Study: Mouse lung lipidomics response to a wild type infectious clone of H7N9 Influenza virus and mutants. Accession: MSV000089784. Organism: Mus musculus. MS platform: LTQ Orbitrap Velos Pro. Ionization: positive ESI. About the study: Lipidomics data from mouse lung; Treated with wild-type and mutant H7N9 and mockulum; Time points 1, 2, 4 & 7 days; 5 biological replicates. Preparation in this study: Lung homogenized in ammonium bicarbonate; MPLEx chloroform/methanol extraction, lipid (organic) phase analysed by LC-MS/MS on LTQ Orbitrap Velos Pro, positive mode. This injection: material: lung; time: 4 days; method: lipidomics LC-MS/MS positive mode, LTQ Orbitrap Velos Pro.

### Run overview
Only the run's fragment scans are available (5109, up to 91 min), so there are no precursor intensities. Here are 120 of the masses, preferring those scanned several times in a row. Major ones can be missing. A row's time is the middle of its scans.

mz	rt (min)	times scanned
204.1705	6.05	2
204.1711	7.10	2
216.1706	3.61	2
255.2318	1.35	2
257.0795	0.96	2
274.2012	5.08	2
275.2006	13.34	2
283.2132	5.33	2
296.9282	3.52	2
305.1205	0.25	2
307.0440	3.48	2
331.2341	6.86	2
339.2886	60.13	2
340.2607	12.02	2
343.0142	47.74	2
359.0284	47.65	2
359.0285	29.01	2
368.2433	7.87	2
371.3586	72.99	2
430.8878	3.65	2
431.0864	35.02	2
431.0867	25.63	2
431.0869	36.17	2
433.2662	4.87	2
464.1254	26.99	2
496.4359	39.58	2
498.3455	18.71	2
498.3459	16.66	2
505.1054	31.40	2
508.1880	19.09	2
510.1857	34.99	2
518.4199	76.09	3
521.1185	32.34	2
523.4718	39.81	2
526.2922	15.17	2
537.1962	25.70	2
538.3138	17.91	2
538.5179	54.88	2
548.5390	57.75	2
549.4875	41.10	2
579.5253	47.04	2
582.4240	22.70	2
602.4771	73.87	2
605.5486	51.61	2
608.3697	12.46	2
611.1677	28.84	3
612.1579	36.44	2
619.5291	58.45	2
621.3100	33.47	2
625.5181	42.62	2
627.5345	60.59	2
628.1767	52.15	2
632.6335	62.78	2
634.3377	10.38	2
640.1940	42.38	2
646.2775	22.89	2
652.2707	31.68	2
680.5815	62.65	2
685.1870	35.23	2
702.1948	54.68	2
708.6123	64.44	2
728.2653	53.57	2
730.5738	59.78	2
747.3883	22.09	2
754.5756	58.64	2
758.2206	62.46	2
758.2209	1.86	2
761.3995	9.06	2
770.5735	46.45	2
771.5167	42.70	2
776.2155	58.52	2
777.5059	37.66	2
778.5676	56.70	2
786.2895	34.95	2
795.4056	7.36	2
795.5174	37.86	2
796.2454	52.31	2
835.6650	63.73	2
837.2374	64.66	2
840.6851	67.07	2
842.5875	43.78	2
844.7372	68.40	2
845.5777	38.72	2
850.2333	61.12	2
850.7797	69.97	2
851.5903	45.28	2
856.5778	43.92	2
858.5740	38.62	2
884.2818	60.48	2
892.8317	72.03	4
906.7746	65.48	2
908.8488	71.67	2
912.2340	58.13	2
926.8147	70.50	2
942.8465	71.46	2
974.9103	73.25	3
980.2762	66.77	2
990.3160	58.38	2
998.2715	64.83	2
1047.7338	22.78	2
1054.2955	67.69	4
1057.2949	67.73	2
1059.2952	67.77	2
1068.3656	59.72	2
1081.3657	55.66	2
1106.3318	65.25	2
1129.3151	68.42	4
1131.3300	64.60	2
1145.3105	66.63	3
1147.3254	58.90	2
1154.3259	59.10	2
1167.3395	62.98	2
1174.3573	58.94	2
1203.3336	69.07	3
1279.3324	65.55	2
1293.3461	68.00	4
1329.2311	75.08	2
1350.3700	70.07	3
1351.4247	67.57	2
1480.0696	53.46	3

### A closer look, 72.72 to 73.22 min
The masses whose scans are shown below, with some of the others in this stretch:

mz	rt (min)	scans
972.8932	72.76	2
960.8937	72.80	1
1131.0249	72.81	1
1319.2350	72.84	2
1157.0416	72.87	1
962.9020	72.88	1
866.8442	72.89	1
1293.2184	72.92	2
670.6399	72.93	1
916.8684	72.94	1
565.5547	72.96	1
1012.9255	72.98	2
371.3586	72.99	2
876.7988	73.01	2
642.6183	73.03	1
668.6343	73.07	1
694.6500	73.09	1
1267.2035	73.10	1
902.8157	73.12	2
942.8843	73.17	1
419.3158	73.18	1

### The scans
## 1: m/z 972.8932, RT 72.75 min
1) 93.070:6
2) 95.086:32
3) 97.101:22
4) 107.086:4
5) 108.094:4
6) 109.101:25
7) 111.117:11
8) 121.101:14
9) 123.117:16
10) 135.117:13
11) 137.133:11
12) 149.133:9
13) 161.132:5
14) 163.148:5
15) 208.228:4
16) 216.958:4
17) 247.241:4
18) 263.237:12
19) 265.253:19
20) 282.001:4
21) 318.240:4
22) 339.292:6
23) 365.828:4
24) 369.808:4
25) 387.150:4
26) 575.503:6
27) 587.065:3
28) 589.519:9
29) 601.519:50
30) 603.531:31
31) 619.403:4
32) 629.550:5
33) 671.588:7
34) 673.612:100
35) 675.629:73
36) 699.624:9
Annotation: triacylglycerol; TG 59:3; C62H114O6; [M+NH4]+.
Assigned peaks:
- 675.629: C44H83O4+
- 673.612: C44H81O4+
- 629.550: C41H73O4+
- 601.519: C39H69O4+
- 589.519: C38H69O4+
- 575.503: C37H67O4+
- 265.253: C18H33O+
- 263.237: C18H31O+
- 163.148: C12H19+
- 161.132: C12H17+
- 149.133: C11H17+
- 137.133: C10H17+
- 135.117: C10H15+
- 123.117: C9H15+
- 121.101: C9H13+
- 111.117: C8H15+
- 109.101: C8H13+
- 107.086: C8H11+
- 97.101: C7H13+
- 95.086: C7H11+
- 93.070: C7H9+

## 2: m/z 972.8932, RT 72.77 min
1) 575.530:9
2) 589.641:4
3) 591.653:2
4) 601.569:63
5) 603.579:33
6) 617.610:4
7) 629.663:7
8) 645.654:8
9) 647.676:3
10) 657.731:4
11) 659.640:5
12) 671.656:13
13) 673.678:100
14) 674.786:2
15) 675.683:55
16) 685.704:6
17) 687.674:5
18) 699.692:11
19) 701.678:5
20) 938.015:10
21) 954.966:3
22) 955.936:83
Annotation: Tentative composition C62H118NO6+.

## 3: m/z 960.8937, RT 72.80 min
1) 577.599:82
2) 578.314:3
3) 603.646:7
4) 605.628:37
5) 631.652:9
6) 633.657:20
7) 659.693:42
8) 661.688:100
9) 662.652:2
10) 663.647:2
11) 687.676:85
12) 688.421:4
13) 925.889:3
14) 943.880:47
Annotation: Tentative composition C61H118NO6+.

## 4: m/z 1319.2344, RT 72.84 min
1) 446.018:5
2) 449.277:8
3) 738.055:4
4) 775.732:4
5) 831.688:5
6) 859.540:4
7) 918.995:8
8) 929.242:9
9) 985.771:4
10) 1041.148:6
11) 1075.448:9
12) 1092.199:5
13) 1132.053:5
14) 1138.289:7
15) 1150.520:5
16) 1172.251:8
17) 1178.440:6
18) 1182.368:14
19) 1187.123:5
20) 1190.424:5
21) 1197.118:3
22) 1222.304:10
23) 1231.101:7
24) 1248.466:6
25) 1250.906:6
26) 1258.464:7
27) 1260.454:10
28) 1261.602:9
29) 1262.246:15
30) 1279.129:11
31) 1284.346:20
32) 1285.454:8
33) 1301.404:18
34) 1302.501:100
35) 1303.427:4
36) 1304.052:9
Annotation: Tentative composition C90H160NO4+. This ion alone may not settle the call. Some main peaks are unassigned, so the spectrum may be mixed.

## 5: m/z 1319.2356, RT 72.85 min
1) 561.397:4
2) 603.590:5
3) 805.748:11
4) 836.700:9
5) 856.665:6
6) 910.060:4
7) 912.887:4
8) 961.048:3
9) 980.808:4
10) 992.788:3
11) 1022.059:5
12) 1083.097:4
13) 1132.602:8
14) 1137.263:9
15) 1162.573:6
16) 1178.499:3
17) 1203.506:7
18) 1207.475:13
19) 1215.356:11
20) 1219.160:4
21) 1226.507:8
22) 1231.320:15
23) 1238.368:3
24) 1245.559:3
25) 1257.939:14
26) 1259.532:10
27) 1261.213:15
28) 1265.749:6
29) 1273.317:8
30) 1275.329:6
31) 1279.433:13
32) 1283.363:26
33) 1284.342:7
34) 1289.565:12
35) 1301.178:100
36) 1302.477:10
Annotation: Tentative composition C90H160NO4+. This ion alone may not settle the call.

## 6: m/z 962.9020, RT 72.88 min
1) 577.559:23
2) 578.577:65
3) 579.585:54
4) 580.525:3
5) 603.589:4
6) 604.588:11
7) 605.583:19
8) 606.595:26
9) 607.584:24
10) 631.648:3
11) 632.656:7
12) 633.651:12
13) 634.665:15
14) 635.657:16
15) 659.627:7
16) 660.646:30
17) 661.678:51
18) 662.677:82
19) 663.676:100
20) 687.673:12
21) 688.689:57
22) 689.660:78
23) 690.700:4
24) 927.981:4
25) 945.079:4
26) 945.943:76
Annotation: Tentative composition C61H118NO6+. The selected precursor is its M+2 isotope peak.

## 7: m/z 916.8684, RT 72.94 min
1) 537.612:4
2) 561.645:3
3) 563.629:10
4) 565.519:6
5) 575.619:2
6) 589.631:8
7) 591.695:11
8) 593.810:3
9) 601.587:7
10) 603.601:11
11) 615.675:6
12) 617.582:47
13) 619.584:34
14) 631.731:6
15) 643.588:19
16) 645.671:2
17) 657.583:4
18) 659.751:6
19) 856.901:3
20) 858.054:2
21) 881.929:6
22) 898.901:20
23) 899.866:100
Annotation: Tentative composition C59H114NO5+.

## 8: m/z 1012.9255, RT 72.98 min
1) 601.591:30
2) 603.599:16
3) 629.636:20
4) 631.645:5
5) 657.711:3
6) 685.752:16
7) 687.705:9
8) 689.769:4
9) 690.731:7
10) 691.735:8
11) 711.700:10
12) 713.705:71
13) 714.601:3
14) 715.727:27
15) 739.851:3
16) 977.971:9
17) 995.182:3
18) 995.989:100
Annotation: Tentative composition C65H122NO6+.

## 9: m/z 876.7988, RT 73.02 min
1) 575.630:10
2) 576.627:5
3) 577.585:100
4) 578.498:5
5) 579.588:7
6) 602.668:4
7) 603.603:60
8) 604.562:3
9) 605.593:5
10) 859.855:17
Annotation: Ion formula C55H106NO6+; adduct and structure open. This scan alone may not settle the call. Some main peaks are unassigned, so the spectrum may be mixed.

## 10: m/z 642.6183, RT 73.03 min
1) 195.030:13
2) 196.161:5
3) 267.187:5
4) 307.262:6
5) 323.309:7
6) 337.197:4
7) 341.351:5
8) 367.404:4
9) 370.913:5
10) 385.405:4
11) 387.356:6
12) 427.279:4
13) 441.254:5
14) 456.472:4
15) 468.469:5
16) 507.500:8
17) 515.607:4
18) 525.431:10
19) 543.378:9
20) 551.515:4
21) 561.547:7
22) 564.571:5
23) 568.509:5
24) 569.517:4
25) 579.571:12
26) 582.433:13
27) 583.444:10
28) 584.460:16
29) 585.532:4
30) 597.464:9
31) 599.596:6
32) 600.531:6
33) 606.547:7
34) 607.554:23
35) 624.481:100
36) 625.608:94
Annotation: Tentative composition C43H80NO2+.

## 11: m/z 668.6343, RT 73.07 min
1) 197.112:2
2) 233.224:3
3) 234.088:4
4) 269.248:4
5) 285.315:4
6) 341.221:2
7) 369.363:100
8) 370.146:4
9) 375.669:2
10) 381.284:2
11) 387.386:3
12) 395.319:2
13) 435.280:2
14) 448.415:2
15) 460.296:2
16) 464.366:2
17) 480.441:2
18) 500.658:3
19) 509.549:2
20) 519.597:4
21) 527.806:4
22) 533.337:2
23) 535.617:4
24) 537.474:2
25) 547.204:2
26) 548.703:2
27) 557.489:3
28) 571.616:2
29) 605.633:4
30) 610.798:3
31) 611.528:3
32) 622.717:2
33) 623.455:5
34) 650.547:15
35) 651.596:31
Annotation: Tentative composition C45H82NO2+. This scan alone may not settle the call.

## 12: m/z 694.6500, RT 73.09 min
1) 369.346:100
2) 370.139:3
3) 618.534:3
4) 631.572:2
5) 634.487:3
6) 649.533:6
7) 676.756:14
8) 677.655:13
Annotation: Tentative composition C47H84NO2+. Some main peaks are unassigned, so the spectrum may be mixed.

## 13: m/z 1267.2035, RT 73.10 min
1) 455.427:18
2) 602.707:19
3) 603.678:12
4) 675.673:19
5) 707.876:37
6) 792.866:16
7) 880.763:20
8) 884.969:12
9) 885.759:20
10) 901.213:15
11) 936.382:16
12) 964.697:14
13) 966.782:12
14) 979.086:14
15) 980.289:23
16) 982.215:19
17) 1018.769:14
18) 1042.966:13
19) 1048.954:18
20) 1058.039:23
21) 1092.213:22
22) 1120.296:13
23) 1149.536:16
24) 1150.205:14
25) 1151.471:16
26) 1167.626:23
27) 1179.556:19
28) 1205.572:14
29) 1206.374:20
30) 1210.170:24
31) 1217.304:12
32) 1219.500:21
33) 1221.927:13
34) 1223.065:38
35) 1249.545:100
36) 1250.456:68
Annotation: Tentative composition C86H156NO4+. This ion alone may not settle the call.

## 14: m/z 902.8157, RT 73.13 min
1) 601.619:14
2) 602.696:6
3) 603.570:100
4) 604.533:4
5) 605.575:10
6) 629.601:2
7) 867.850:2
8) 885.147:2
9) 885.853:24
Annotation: Tentative composition C57H108NO6+.
Assigned peaks:
- 603.570: C40H75O3+

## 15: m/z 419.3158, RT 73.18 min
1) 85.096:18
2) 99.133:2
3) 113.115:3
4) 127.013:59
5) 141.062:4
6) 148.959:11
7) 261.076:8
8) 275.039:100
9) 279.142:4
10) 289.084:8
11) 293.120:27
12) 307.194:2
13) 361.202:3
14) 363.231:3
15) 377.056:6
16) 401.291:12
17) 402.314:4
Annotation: Ion formula C26H43O4+; adduct and structure open. This scan alone may not settle the call. Some main peaks are unassigned, so the spectrum may be mixed.

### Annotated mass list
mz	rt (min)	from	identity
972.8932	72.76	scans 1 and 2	TG 59:3, C62H114O6 [M+NH4]+
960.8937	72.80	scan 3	tentatively C61H118NO6+
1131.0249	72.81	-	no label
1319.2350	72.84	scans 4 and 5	tentatively C90H160NO4+ (the spectrum may be mixed)
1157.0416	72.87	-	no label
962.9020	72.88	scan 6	perhaps an isotope peak of C61H118NO6+
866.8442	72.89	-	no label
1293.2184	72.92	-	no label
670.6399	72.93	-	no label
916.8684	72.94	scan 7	tentatively C59H114NO5+
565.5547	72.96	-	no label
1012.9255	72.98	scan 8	tentatively C65H122NO6+
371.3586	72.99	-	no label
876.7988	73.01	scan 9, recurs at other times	probably C55H106NO6+ (the spectrum may be mixed) (perhaps background, or a peak's tail)
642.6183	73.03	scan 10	tentatively C43H80NO2+
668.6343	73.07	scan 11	tentatively C45H82NO2+
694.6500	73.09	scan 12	tentatively C47H84NO2+ (the spectrum may be mixed)
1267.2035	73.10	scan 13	tentatively C86H156NO4+
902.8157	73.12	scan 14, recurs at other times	tentatively C57H108NO6+ (perhaps background, or a peak's tail)
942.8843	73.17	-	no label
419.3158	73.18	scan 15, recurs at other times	probably C26H43O4+ (the spectrum may be mixed) (perhaps background, or a peak's tail)